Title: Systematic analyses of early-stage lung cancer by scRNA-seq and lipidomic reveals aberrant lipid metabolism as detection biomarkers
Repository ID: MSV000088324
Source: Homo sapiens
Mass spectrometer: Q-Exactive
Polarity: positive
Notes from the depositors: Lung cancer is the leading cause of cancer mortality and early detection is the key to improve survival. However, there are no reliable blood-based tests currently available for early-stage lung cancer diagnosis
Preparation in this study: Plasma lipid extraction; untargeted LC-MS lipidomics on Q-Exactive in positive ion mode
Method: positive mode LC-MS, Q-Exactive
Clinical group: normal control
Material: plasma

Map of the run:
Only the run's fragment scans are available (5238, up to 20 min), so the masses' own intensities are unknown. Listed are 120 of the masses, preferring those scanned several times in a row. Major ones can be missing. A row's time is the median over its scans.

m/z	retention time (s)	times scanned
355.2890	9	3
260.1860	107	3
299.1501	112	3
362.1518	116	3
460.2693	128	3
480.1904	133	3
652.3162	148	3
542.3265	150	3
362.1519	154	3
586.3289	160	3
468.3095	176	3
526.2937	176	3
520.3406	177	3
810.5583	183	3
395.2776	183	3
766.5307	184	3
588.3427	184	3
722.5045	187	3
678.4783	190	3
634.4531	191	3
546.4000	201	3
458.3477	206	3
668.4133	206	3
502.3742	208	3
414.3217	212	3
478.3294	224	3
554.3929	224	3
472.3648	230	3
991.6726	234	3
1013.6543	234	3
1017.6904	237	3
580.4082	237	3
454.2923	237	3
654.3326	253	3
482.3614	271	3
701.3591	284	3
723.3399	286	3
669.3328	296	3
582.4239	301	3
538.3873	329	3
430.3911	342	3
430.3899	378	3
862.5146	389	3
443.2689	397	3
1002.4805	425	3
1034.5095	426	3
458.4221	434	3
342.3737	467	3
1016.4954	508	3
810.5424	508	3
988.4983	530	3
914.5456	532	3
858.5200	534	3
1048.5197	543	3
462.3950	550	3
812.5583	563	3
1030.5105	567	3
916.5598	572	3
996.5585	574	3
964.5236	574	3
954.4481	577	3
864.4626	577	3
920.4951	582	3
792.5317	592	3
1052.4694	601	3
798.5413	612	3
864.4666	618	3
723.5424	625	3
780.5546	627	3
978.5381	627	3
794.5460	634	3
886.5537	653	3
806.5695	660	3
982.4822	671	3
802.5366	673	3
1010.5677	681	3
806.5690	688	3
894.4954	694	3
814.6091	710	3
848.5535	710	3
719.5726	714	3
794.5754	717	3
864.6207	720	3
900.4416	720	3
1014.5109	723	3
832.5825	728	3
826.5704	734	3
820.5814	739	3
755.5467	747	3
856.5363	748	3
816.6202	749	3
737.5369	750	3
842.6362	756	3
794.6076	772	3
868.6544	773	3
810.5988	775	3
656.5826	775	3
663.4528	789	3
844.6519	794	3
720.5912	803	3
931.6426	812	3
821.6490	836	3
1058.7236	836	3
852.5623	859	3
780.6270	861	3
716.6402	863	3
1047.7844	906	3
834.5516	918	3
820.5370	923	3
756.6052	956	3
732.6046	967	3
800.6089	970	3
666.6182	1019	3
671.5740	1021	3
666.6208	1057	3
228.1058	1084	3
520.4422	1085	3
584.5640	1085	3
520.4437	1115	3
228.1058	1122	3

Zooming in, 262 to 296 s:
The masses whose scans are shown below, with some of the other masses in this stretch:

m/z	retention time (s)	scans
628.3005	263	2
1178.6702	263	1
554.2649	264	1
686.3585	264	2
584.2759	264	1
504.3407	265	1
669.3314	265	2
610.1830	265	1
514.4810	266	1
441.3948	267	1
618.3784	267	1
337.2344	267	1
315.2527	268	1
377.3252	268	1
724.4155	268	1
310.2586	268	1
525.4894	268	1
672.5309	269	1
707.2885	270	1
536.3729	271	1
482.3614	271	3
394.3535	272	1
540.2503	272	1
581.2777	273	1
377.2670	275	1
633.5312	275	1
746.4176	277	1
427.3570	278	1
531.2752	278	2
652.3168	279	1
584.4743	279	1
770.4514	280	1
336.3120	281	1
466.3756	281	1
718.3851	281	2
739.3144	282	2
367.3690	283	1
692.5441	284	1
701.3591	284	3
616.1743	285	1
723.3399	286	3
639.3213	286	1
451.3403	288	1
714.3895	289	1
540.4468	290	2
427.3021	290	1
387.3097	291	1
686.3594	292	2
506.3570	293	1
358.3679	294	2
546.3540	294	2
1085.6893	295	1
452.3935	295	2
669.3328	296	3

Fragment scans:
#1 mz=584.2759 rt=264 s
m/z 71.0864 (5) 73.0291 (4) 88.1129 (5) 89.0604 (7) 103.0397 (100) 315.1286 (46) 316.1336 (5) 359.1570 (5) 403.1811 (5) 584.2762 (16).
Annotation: Ion formula probably C27H48Cl2NO8+. (p = 0.65).
Ranked candidates for C27H44Cl2O8 [M+NH4]+:
- CCCCCCCCCc1cc(Cl)c(OCCOCCOCCOCCOCCOCC(=O)O)c(Cl)c1 (in silico), p=8%
- CCCCCCCCCc1ccc(OCCOCCOCCOCCOCCOCC(=O)O)c(Cl)c1Cl (in silico), p=3%
- not listed, p=89%
Fragment ions:
- 71.0864: C5H11+
- 73.0291: C3H5O2+
- 103.0397: C4H7O3+
- 315.1286: C17H25Cl2O+
- 359.1570: C19H29Cl2O2+
- 403.1811: C21H33Cl2O3+
- 584.2762: C27H48Cl2NO8+ precursor

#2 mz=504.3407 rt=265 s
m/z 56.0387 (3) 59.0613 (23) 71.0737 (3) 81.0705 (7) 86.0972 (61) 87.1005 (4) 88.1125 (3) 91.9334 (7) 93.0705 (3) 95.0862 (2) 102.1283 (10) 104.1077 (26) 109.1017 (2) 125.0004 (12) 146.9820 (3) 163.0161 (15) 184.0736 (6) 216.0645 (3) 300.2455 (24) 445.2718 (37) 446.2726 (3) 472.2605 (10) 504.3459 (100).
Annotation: A weak lead: LPC O-16:0, C24H52NO6P, [M+Na]+. (p = 0.67).
Fragment ions:
- 81.0705: C6H9+
- 86.0972: C5H12N+
- 88.1125: C5H14N+
- 93.0705: C7H9+
- 95.0862: C7H11+
- 102.1283: C6H16N+
- 104.1077: C5H14NO+
- 109.1017: C8H13+
- 146.9820: C2H5NaO4P+
- 445.2718: C21H43NaO6P+
- 504.3459: C24H52NNaO6P+ precursor

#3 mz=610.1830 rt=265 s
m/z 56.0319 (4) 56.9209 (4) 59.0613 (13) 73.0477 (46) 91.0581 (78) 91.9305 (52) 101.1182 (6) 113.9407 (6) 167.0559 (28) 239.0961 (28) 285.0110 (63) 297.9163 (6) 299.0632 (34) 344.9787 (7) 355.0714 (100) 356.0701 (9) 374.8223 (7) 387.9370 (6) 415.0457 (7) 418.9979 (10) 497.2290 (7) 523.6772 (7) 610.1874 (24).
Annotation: Likely siloxane background ion. (p = 0.95)

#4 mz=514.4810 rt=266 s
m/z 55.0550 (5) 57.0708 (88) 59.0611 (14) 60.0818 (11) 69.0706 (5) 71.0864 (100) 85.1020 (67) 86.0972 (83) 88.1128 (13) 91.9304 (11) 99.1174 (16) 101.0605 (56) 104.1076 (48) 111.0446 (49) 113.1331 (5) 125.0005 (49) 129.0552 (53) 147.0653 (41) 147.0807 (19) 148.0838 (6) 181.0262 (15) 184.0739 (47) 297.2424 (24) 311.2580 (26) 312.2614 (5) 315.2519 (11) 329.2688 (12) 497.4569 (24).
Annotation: Ranked ion formulas (unconfirmed): C31H64NO4+, score 0.76. Under C31H64NO4+: assigned product ions: 497.4569 C31H61O4+, 329.2688 C19H37O4+, 147.0807 C10H11O+, 147.0653 C6H11O4+, 129.0552 C6H9O3+, 113.1331 C8H17+, 111.0446 C6H7O2+, 101.0605 C5H9O2+, 99.1174 C7H15+, 85.1020 C6H13+, 71.0864 C5H11+, 69.0706 C5H9+, 57.0708 C4H9+, 55.0550 C4H7+. Neutral losses: NH3 to 497.4569.

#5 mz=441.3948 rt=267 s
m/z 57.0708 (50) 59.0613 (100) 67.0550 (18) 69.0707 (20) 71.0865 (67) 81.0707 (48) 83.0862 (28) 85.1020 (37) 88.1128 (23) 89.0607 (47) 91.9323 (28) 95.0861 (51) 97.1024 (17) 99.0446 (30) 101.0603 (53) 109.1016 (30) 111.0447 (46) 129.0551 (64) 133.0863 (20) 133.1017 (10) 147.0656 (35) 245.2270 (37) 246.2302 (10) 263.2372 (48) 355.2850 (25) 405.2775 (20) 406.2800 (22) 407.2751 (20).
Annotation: Ion C27H53O4+, likely [M+H]+ of C27H52O4; structure open. (p = 0.88). Class: Fatty Acyls.
Fragment ions:
- 57.0708: C4H9+
- 67.0550: C5H7+
- 69.0707: C5H9+
- 71.0865: C5H11+
- 81.0707: C6H9+
- 83.0862: C6H11+
- 85.1020: C6H13+
- 95.0861: C7H11+
- 97.1024: C7H13+
- 99.0446: C5H7O2+
- 101.0603: C5H9O2+
- 109.1016: C8H13+
- 111.0447: C6H7O2+
- 129.0551: C6H9O3+
- 133.1017: C10H13+
- 147.0656: C6H11O4+
- 355.2850: C21H39O4+

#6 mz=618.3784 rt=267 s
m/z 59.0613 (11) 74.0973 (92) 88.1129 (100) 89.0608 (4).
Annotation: By mass alone: 88.1129 C5H14N+, 74.0973 C4H12N+, 59.0613 C2H7N2+.

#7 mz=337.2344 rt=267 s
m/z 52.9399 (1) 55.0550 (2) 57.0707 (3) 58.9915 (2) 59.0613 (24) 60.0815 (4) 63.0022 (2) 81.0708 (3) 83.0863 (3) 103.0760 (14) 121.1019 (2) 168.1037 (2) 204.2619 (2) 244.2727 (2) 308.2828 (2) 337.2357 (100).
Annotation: The ion is C18H34NaO4+. This ion alone may not settle the call.

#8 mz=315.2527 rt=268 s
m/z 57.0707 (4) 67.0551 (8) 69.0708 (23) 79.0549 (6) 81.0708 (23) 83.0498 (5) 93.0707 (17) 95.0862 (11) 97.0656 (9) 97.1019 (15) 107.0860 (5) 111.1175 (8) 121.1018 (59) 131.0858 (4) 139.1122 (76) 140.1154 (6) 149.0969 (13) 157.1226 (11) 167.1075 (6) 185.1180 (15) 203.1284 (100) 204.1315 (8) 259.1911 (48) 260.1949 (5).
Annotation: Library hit: Dibutyl sebacate; C18H34O4; [M+H]+; CCCCOC(=O)CCCCCCCCC(=O)OCCCC. Belongs to Fatty Acyls.
Fragment ions:
- 57.0707: C4H9+
- 67.0551: C5H7+
- 69.0708: C5H9+
- 79.0549: C6H7+
- 81.0708: C6H9+
- 83.0498: C5H7O+
- 93.0707: C7H9+
- 95.0862: C7H11+
- 97.0656: C6H9O+
- 97.1019: C7H13+
- 107.0860: C8H11+
- 111.1175: C8H15+
- 121.1018: C9H13+
- 131.0858: C10H11+
- 139.1122: C9H15O+
- 149.0969: C10H13O+
- 157.1226: C9H17O2+
- 167.1075: C10H15O2+
- 185.1180: C10H17O3+
- 203.1284: C10H19O4+
- 259.1911: C14H27O4+

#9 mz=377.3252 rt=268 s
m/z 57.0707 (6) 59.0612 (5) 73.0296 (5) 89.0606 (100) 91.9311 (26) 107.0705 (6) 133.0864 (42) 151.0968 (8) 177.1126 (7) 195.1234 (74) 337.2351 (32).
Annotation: Ion C21H45O5+, likely [M+H]+ of C21H44O5; structure open. (p = 0.94). Class: Organooxygen compounds.
Ranked candidates for C21H44O5 [M+H]+:
- 2-[2-[2-(2-tridecoxyethoxy)ethoxy]ethoxy]ethanol, CCCCCCCCCCCCCOCCOCCOCCOCCO, p=46%
- not listed, p=54%
Fragment ions:
- 57.0707: C4H9+
- 73.0296: C3H5O2+
- 107.0705: C4H11O3+
- 151.0968: C6H15O4+
- 195.1234: C8H19O5+

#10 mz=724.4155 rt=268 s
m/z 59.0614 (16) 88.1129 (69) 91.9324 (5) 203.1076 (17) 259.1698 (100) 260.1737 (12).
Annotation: By mass alone: 88.1129 C5H14N+, 59.0614 C2H7N2+.

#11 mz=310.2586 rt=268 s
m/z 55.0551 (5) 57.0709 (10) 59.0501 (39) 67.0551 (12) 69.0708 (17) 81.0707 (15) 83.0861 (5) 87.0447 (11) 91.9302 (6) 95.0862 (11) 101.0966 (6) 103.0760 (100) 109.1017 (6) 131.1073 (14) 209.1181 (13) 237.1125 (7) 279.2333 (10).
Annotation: Ion formula probably C15H36NO5+. (p = 0.70).
Fragment ions:
- 55.0551: C4H7+
- 57.0709: C4H9+
- 59.0501: C3H7O+
- 67.0551: C5H7+
- 69.0708: C5H9+
- 81.0707: C6H9+
- 83.0861: C6H11+
- 87.0447: C4H7O2+
- 95.0862: C7H11+
- 101.0966: C6H13O+
- 103.0760: C5H11O2+
- 109.1017: C8H13+
- 131.1073: C7H15O2+

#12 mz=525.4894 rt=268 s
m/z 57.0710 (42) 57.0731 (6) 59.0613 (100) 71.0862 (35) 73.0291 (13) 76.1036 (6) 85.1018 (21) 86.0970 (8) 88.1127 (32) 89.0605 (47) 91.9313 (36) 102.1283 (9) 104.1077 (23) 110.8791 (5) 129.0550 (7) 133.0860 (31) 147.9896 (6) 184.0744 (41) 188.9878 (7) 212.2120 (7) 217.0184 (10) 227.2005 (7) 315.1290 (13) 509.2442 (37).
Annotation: By mass alone: 104.1077 C5H14NO+, 102.1283 C6H16N+, 89.0605 C4H9O2+, 88.1127 C5H14N+, 86.0970 C5H12N+, 85.1018 C6H13+, 73.0291 C3H5O2+, 71.0862 C5H11+, 59.0613 C2H7N2+, 57.0710 C4H9+. Possible markers: 104.1077 (choline), 89.0605 (polyethylene glycol unit).

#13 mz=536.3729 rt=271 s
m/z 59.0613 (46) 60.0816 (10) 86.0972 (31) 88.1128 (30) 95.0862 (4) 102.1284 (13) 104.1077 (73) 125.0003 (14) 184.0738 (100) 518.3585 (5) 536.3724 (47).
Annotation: Lipid: LPC 19:1 (C27H54NO7P, [M+H]+). Double-bond position and branching are not determined.
Fragment ions:
- 60.0816: C3H10N+
- 86.0972: C5H12N+
- 88.1128: C5H14N+
- 95.0862: C7H11+
- 102.1284: C6H16N+
- 104.1077: C5H14NO+
- 125.0003: C2H6O4P+
- 184.0738: C5H15NO4P+
- 536.3724: C27H55NO7P+ precursor

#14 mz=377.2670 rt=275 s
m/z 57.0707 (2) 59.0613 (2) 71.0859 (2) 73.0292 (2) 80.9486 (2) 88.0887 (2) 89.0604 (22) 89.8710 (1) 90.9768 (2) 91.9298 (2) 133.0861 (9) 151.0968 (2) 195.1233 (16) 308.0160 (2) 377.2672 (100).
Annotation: Lipid MG 18:2 (C21H38O4, [M+Na]+); chains and positions are not fixed. This ion alone may not settle the call. (p = 0.91).
Fragment ions:
- 57.0707: C4H9+
- 71.0859: C5H11+
- 73.0292: C3H5O2+
- 151.0968: C6H15O4+
- 377.2672: C21H38NaO4+ precursor

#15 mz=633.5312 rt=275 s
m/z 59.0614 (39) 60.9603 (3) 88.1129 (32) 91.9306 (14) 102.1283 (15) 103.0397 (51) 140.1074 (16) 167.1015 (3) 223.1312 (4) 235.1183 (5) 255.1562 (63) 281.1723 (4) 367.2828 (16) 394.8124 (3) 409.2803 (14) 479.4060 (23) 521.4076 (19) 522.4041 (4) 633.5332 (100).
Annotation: By mass alone: 103.0397 C4H7O3+, 102.1283 C6H16N+, 88.1129 C5H14N+, 59.0614 C2H7N2+.

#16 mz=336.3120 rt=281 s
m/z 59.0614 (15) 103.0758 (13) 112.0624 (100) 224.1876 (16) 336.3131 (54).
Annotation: Ion C19H38N5+, likely [M+H]+ of C19H37N5; structure open. (p = 0.90). Class: Triazines.
Ranked candidates for C19H37N5 [M+H]+:
- CC(C)(C)CC(C)(C)Nc1ncnc(NC(C)(C)CC(C)(C)C)n1, p=53%
- 2-N,4-N-bis(2-ethylhexyl)-1,3,5-triazine-2,4-diamine, CCCCC(CC)CNc1ncnc(NCC(CC)CCCC)n1, p=6%
- CCC(C)(C)C(C)(C)Nc1ncnc(NC(C)(C)C(C)(C)CC)n1, p=4%
- not listed, p=37%
Fragment ions:
- 59.0614: C2H7N2+
- 224.1876: C11H22N5+
- 336.3131: C19H38N5+ precursor

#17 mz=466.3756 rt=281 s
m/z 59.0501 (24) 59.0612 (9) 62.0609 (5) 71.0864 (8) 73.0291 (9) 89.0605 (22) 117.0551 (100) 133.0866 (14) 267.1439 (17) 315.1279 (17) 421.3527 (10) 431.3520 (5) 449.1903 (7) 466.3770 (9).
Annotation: Tentatively CCCCCCCCCCCCCOCCOCCOCCOCCOCC(=O)OC or a related isomer (C24H48O7, [M+NH4]+). (p = 0.57). Class: Carboxylic acids and derivatives.
Fragment ions:
- 59.0501: C3H7O+
- 71.0864: C5H11+
- 73.0291: C3H5O2+
- 117.0551: C5H9O3+
- 267.1439: C11H23O7+
- 421.3527: C23H49O6+
- 466.3770: C24H52NO7+ precursor

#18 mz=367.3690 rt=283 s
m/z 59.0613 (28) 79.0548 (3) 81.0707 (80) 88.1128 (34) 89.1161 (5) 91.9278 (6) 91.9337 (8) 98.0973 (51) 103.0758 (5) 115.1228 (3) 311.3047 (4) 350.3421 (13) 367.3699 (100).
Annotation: The ion is C23H47N2O+. (p = 0.99).
Fragment ions:
- 59.0613: C2H7N2+
- 79.0548: C6H7+
- 81.0707: C6H9+
- 88.1128: C5H14N+
- 98.0973: C6H12N+
- 115.1228: C6H15N2+
- 350.3421: C23H44NO+
- 367.3699: C23H47N2O+ precursor

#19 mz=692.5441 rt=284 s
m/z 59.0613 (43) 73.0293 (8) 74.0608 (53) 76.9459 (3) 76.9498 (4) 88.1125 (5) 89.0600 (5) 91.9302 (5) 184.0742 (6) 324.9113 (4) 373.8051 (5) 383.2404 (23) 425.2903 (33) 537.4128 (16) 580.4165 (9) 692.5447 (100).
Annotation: By mass alone: 89.0600 C4H9O2+, 88.1125 C5H14N+, 74.0608 C3H8NO+, 73.0293 C3H5O2+, 59.0613 C2H7N2+.

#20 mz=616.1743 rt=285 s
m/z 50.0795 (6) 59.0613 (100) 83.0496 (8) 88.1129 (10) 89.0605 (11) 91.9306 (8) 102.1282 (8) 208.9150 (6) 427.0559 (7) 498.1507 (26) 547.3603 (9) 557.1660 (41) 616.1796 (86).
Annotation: By mass alone: 102.1282 C6H16N+, 89.0605 C4H9O2+, 88.1129 C5H14N+, 59.0613 C2H7N2+.

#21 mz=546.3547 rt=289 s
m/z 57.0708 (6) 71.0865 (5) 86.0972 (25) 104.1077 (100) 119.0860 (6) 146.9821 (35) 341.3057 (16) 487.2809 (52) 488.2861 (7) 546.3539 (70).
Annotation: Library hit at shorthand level: LPC 18:0 | C26H54NO7P | [M+Na]+. The spectrum gives chain length, not branching or attachment site. Belongs to lysophosphatidylcholine.
Fragment ions:
- 57.0708: C4H9+
- 71.0865: C5H11+
- 86.0972: C5H12N+
- 104.1077: C5H14NO+
- 146.9821: C2H5NaO4P+
- 341.3057: C21H41O3+
- 487.2809: C23H45NaO7P+
- 546.3539: C26H54NNaO7P+ precursor

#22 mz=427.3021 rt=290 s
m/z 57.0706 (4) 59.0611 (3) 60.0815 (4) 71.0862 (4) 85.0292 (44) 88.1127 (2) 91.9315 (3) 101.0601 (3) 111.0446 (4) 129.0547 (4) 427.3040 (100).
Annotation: Ion C22H44NaO6+, likely [M+Na]+ of C22H44O6; structure open. (p = 0.90). Class: Glycerolipids. This ion alone may not settle the call.
Fragment ions:
- 57.0706: C4H9+
- 71.0862: C5H11+
- 85.0292: C4H5O2+
- 101.0601: C5H9O2+
- 111.0446: C6H7O2+
- 129.0547: C6H9O3+
- 427.3040: C22H44NaO6+ precursor

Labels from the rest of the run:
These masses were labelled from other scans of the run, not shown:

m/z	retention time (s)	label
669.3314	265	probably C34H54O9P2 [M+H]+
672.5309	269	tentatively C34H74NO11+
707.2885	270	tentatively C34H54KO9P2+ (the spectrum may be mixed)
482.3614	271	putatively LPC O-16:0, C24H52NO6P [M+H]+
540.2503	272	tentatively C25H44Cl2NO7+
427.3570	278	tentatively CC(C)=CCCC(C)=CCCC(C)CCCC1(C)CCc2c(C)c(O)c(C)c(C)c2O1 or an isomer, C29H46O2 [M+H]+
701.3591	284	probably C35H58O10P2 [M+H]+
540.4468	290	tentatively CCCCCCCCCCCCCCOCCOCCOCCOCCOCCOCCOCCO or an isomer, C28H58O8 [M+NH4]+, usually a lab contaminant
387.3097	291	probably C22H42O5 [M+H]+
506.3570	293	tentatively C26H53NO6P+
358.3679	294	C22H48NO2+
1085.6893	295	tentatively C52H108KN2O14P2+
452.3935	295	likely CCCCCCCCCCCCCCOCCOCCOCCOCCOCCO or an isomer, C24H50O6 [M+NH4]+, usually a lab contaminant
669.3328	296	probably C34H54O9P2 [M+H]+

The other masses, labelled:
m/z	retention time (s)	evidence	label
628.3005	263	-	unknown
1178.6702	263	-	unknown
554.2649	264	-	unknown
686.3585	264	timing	probably [M+NH4]+ of the molecule that gives 669.3314 (C34H54O9P2)
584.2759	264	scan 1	tentatively C27H48Cl2NO8+
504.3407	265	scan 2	tentatively LPC O-16:0, C24H52NO6P [M+Na]+
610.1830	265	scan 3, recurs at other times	probably a siloxane background ion (perhaps background, or a peak's tail)
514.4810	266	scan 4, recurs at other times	unknown (perhaps background, or a peak's tail)
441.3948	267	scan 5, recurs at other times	probably C27H52O4 [M+H]+ (perhaps background, or a peak's tail)
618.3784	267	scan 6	unknown
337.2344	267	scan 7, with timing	probably [M+Na]+ of the molecule that gives 315.2527 (putatively Dibutyl sebacate), usually a lab contaminant
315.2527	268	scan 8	putatively Dibutyl sebacate, C18H34O4 [M+H]+, usually a lab contaminant
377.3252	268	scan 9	probably C21H44O5 [M+H]+
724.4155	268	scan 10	unknown
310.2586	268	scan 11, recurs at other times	tentatively C15H36NO5+ (perhaps background, or a peak's tail)
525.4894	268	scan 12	unknown
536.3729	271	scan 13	LPC 19:1, C27H54NO7P [M+H]+
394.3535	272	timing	probably [M+NH4]+ of the molecule that gives 377.3252 (C21H44O5)
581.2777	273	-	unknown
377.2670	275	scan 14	likely MG 18:2, C21H38O4 [M+Na]+
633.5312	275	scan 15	unknown
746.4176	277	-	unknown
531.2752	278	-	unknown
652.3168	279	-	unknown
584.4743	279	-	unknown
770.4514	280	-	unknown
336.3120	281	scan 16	probably C19H37N5 [M+H]+
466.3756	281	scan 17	tentatively CCCCCCCCCCCCCOCCOCCOCCOCCOCC(=O)OC or an isomer, C24H48O7 [M+NH4]+, usually a lab contaminant
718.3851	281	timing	probably [M+NH4]+ of the molecule that gives 701.3591 (C35H58O10P2)
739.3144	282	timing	probably [M+K]+ of the molecule that gives 701.3591 (C35H58O10P2)
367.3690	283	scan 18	C23H47N2O+
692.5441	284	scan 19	unknown
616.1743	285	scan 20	unknown
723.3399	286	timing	probably [M+Na]+ of the molecule that gives 701.3591 (C35H58O10P2)
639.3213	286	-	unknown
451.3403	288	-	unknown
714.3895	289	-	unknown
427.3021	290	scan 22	probably C22H44O6 [M+Na]+
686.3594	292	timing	probably [M+NH4]+ of the molecule that gives 669.3328 (C34H54O9P2)
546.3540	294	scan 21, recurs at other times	putatively LPC 18:0, C26H54NO7P [M+Na]+ (perhaps background, or a peak's tail)

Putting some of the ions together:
- At 265 s, 2 masses probably come from one molecule, C34H54O9P2: 669.3314 [M+H]+ and 686.3585 [M+NH4]+.
- At 268 s, 2 masses probably come from one molecule, putatively Dibutyl sebacate (C18H34O4), usually a lab contaminant: 315.2527 [M+H]+ and 337.2344 [M+Na]+.
- At 268 s, 2 masses probably come from one molecule, C21H44O5: 377.3252 [M+H]+ and 394.3535 [M+NH4]+.
- At 284 s, 4 masses probably come from one molecule, C35H58O10P2: 701.3591 [M+H]+, 723.3399 [M+Na]+, 718.3851 [M+NH4]+ and 739.3144 [M+K]+.
- At 296 s, 2 masses probably come from one molecule, C34H54O9P2: 669.3328 [M+H]+ and 686.3594 [M+NH4]+.